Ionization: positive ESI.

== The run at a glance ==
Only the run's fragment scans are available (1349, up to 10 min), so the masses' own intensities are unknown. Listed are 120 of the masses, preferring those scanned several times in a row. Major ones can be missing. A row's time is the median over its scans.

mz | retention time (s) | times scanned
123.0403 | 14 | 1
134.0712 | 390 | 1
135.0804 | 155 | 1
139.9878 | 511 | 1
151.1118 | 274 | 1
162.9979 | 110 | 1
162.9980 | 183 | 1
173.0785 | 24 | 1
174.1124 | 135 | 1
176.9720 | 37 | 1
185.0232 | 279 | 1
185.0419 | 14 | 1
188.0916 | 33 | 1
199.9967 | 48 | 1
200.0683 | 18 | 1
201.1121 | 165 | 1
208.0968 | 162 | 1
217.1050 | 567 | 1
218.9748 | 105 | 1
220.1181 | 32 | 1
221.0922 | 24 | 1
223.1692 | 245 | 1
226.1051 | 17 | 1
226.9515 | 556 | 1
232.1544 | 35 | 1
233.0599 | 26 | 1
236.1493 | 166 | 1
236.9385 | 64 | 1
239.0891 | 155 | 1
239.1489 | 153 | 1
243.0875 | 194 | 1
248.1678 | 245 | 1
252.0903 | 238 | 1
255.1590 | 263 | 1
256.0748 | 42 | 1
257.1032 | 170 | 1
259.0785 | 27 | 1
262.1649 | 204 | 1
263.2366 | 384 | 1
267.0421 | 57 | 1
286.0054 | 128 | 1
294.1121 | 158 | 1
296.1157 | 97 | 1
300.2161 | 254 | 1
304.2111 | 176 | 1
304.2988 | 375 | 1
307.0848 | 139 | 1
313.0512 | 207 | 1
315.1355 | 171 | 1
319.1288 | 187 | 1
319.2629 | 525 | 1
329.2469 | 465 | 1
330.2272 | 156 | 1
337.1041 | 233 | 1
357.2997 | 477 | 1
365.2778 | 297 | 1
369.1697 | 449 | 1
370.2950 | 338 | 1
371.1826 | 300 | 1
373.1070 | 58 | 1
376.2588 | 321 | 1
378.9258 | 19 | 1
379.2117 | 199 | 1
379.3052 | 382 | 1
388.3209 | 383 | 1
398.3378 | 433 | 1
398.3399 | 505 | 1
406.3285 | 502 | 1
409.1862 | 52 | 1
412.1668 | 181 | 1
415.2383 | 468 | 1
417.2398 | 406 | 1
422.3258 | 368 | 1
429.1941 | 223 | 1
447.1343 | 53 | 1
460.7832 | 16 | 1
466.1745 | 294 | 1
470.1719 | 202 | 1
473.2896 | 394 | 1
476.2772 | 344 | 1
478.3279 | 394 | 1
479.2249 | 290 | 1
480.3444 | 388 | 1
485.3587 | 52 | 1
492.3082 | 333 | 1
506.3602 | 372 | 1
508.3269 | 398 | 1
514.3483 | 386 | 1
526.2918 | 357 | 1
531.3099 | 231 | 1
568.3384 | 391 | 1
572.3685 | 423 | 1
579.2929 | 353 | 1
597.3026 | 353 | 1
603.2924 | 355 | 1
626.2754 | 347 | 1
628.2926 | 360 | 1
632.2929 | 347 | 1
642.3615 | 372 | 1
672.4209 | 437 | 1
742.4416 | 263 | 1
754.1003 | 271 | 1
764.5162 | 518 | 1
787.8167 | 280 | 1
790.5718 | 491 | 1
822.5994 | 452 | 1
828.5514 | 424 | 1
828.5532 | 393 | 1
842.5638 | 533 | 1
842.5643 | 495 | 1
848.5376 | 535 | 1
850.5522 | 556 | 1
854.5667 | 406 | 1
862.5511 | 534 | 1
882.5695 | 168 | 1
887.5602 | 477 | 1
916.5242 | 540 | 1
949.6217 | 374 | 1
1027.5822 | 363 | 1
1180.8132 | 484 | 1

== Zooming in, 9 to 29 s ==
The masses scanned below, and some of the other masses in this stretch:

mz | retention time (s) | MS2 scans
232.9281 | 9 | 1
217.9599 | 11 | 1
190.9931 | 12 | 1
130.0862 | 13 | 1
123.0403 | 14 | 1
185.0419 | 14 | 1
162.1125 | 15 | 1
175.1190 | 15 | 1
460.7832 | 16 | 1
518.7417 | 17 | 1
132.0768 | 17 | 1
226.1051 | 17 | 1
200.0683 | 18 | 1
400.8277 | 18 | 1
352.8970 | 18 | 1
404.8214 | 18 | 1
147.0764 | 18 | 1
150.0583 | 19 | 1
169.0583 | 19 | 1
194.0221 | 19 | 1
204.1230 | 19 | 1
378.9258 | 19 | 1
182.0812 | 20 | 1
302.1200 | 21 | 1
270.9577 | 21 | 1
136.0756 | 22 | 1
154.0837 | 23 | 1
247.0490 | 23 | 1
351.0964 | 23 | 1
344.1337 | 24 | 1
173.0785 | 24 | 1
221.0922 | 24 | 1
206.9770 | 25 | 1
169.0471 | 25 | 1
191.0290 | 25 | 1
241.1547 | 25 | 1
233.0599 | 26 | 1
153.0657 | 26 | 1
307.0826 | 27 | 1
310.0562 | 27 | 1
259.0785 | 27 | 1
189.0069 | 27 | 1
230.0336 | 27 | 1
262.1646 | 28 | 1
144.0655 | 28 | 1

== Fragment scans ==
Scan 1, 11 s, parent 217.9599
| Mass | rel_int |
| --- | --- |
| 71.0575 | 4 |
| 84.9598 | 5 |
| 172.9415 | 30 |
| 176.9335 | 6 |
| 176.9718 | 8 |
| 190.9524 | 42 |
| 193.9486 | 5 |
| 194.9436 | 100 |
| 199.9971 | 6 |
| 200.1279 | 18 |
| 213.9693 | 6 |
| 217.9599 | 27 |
Likely inorganic or metal-containing ion.

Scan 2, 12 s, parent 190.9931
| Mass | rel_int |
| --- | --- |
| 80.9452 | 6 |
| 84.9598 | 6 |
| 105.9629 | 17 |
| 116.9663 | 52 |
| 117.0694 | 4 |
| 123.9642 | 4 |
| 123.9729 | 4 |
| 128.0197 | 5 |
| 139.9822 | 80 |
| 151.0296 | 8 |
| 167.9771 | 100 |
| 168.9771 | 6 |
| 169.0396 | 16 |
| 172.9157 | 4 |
Likely inorganic or metal-containing ion.

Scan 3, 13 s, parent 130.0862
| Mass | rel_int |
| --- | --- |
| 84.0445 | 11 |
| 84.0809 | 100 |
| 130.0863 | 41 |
Tentatively Pipecolic acid, O=C(O)C1CCCCN1 (C6H11NO2, [M+H]+).
Peak formulas, by exact mass:
- 84.0445 C4H6NO+ loss of C2H6O
- 84.0809 C5H10N+ loss of CH2O2
- 130.0863 C6H12NO2+ precursor
Chance of each structure for C6H11NO2 [M+H]+:
- Pipecolic acid, O=C(O)C1CCCCN1 68%
- something else 32%

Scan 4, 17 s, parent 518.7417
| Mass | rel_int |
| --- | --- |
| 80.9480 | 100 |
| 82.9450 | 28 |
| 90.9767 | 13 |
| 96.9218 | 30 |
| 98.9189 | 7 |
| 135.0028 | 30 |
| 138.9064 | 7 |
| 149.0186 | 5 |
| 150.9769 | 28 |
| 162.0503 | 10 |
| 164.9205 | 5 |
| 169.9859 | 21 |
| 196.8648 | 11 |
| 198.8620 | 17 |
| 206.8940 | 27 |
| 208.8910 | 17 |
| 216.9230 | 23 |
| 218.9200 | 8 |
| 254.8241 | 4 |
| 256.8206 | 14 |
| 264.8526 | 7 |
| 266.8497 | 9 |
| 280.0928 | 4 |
Likely inorganic or metal-containing ion.

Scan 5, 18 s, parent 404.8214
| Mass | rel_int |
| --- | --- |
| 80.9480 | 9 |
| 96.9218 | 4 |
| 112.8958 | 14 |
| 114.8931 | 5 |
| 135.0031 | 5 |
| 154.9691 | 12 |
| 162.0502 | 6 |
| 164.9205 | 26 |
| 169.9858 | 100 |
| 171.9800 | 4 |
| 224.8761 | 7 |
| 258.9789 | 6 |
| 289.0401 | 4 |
Likely inorganic or metal-containing ion.

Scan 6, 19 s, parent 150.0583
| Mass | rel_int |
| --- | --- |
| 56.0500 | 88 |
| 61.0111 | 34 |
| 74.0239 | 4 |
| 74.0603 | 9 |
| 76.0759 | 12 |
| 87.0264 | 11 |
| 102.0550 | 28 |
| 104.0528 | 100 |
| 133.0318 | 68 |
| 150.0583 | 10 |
Methionine, C5H11NO2S, [M+H]+, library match (level 2). SMILES CSCCC(N)C(=O)O.
Peak formulas, by exact mass:
- 56.0500 C3H6N+ loss of C2H6O2S
- 61.0111 C2H5S+ loss of C3H7NO2
- 74.0239 C2H4NO2+ loss of C3H8S
- 74.0603 C3H8NO+ loss of C2H4OS
- 87.0264 C4H7S+ loss of CH5NO2
- 102.0550 C4H8NO2+ loss of CH4S
- 104.0528 C4H10NS+ loss of CH2O2
- 133.0318 C5H9O2S+ loss of NH3
- 150.0583 C5H12NO2S+ precursor

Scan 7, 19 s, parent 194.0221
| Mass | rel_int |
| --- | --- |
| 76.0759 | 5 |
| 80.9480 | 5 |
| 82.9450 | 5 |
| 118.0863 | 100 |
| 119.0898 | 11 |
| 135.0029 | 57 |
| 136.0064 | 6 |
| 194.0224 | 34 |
Comes out with scan 6, and together they fit one molecule, C5H11NO2S, as [M+H]+ there and [M+2Na-H]+ here. Without that clue: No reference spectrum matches. No confident formula.

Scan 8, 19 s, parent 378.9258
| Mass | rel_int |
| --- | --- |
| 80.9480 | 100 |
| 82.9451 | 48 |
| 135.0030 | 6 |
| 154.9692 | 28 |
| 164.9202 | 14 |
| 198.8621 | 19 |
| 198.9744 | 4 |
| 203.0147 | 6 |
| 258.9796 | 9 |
Likely inorganic or metal-containing ion.

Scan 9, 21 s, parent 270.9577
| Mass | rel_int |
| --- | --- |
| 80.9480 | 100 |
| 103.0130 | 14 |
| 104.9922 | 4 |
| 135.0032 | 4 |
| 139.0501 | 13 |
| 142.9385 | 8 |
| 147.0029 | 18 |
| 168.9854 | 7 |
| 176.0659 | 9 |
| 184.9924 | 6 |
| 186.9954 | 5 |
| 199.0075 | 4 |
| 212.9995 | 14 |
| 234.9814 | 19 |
Likely inorganic or metal-containing ion. This scan alone may not settle the call.

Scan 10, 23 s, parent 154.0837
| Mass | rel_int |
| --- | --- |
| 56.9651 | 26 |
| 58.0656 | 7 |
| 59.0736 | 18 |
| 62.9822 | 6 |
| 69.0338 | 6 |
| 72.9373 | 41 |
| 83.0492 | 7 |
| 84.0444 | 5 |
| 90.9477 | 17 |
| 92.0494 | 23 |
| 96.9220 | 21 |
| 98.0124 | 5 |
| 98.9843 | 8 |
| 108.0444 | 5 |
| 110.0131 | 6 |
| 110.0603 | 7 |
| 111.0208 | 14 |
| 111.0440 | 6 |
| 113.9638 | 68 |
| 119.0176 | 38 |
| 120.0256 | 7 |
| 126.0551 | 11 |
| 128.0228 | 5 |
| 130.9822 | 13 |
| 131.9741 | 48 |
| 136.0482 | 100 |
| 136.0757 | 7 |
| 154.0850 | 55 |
Composition C6H13NNaO2+; not identified further. Another ion of the same compound would help confirm this.

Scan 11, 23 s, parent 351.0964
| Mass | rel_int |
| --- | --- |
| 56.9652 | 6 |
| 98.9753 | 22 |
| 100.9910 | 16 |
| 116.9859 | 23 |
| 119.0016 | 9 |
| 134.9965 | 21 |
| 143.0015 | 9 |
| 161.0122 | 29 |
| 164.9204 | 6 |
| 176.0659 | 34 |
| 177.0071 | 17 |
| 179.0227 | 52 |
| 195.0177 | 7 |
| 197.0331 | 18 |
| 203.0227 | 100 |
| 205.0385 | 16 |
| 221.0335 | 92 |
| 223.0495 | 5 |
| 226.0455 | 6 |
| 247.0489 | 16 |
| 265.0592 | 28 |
Likely calcium adduct ion: CaC12H23O9+.

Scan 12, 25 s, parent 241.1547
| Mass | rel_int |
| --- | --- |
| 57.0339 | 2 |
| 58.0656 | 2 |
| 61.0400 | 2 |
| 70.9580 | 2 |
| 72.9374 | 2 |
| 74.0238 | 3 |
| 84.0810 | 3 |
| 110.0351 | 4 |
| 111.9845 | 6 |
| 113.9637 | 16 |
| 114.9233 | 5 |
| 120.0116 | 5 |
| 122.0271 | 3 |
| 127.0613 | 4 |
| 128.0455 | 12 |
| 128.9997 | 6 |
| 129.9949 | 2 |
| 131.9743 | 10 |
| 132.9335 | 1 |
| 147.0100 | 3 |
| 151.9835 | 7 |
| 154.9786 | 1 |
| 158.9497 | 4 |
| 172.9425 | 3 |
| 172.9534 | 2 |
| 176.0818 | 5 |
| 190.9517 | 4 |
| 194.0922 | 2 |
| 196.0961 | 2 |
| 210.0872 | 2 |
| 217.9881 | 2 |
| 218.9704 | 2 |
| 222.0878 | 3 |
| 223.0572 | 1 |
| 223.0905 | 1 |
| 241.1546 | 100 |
Ion formula probably C12H21N2O3+. This scan alone may not settle the call.

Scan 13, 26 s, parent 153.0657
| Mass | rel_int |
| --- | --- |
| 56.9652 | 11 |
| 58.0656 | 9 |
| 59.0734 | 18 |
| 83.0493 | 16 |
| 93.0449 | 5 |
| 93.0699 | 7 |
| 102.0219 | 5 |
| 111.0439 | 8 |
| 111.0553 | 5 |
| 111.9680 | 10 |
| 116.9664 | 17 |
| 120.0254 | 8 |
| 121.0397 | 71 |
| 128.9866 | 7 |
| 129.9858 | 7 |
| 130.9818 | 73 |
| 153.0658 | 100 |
Likely formula C7H8N2O2 ([M+H]+, ion C7H9N2O2+).

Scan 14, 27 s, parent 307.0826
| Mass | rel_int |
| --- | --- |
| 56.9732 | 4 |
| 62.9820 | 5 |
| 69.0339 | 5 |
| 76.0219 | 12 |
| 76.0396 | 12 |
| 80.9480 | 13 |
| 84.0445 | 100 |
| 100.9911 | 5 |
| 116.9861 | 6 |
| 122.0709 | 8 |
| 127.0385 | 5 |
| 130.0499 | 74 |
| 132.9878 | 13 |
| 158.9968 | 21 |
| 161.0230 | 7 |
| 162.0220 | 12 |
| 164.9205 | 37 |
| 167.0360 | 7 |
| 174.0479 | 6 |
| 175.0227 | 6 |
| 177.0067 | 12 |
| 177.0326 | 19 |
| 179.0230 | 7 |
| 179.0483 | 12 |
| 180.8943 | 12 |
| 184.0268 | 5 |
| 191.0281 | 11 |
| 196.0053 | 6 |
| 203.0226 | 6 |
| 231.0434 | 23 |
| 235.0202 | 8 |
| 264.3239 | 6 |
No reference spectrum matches. No confident formula. By mass alone: 122.0709 C6H8N3+, 84.0445 C4H6NO+, 76.0396 C2H6NO2+. Commonly read as 84.0445 (glutamate or glutamine fragment), though other structures fit.

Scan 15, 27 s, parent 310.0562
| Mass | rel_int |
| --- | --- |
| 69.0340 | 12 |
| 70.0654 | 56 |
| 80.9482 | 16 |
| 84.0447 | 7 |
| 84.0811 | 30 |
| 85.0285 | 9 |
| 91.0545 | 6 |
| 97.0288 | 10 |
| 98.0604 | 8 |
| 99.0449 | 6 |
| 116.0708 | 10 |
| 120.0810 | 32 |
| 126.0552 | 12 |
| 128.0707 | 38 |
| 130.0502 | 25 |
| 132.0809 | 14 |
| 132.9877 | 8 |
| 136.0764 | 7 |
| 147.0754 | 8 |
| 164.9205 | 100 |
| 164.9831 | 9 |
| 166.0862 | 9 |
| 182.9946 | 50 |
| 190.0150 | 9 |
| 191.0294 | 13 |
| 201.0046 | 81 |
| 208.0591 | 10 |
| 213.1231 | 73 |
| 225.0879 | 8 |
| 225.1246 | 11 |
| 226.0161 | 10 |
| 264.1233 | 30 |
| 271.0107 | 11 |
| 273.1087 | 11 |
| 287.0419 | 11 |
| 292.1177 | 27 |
Ion formula probably C8H17NNaO8S+. Another ion of the same compound would help confirm this.

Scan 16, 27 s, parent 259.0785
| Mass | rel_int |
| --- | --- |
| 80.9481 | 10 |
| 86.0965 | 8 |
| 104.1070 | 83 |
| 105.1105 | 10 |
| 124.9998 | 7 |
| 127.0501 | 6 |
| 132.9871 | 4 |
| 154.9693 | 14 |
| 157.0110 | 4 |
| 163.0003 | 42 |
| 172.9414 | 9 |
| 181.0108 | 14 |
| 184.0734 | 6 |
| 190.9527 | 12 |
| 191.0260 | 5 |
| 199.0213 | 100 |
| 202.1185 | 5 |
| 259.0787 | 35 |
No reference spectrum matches. No confident formula. By mass alone: 127.0501 C5H7N2O2+.

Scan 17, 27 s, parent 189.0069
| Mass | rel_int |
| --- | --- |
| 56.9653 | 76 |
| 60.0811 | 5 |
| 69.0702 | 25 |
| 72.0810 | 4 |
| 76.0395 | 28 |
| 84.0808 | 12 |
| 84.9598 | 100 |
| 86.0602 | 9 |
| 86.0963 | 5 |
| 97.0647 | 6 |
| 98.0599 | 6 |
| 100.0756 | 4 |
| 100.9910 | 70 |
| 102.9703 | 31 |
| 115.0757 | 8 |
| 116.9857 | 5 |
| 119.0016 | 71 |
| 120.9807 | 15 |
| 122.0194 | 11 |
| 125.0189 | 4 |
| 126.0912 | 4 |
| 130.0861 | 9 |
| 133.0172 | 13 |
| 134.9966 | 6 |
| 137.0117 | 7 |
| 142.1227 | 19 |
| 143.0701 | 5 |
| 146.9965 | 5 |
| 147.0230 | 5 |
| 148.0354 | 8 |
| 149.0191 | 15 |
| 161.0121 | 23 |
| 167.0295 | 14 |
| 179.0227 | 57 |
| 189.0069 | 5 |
Likely calcium adduct ion: CaC5H9O5+.

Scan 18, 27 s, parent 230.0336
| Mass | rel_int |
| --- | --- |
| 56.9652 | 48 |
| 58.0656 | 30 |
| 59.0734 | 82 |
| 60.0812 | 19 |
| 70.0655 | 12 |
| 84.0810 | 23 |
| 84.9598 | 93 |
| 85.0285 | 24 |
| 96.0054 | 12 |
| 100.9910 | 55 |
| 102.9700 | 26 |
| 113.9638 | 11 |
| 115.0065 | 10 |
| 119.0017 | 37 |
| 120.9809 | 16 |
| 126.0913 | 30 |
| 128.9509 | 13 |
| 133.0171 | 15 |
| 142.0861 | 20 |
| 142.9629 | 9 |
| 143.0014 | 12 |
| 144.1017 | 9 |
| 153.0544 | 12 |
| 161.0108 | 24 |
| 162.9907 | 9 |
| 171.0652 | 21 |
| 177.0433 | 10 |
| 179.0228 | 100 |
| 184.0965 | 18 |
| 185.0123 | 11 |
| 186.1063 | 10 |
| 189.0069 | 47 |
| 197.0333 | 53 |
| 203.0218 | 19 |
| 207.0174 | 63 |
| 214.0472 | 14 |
Likely calcium adduct ion: CaC7H12NO5+.

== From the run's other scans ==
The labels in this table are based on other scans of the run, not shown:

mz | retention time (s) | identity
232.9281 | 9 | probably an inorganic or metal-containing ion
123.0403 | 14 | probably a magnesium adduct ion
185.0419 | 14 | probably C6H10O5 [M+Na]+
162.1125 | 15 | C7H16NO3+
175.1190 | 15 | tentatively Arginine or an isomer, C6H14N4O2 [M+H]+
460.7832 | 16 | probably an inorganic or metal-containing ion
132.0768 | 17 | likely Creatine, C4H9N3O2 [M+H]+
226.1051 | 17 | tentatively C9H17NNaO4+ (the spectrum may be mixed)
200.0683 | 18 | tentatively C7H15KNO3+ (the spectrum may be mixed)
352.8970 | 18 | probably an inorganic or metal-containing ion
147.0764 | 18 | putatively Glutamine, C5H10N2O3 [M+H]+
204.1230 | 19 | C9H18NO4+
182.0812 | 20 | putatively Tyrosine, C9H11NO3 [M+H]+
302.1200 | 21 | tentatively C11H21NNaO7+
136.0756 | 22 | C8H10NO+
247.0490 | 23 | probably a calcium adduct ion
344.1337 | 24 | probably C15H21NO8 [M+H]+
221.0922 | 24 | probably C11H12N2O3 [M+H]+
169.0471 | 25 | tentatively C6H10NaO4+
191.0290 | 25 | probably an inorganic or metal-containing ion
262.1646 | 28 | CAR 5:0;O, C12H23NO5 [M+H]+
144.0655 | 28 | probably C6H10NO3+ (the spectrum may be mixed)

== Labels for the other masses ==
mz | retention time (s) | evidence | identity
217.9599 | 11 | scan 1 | probably an inorganic or metal-containing ion
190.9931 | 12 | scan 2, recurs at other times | probably an inorganic or metal-containing ion (perhaps background, or a peak's tail)
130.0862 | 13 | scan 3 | tentatively Pipecolic acid, C6H11NO2 [M+H]+
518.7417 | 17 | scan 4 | probably an inorganic or metal-containing ion
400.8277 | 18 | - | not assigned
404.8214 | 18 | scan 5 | probably an inorganic or metal-containing ion
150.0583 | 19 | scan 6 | putatively Methionine, C5H11NO2S [M+H]+
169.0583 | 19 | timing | probably [M+Na]+ of the molecule that gives 147.0764 (putatively Glutamine)
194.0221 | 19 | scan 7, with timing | probably [M+2Na-H]+ of the molecule that gives 150.0583 (putatively Methionine)
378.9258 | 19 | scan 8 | probably an inorganic or metal-containing ion
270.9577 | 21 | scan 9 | probably an inorganic or metal-containing ion
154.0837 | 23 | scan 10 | probably C6H13NNaO2+
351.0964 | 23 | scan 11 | probably a calcium adduct ion
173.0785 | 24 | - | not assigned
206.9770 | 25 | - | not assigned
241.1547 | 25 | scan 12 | tentatively C12H21N2O3+
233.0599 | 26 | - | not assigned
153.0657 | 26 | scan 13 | probably C7H8N2O2 [M+H]+
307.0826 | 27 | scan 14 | not assigned
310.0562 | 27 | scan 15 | tentatively C8H17NNaO8S+
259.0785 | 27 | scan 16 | not assigned
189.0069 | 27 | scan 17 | probably a calcium adduct ion
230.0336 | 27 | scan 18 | probably a calcium adduct ion

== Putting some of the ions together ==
- At 18 s, 2 masses probably come from one molecule, putatively Glutamine (C5H10N2O3): 147.0764 [M+H]+ and 169.0583 [M+Na]+.
- At 19 s, 2 masses probably come from one molecule, putatively Methionine (C5H11NO2S): 150.0583 [M+H]+ and 194.0221 [M+2Na-H]+.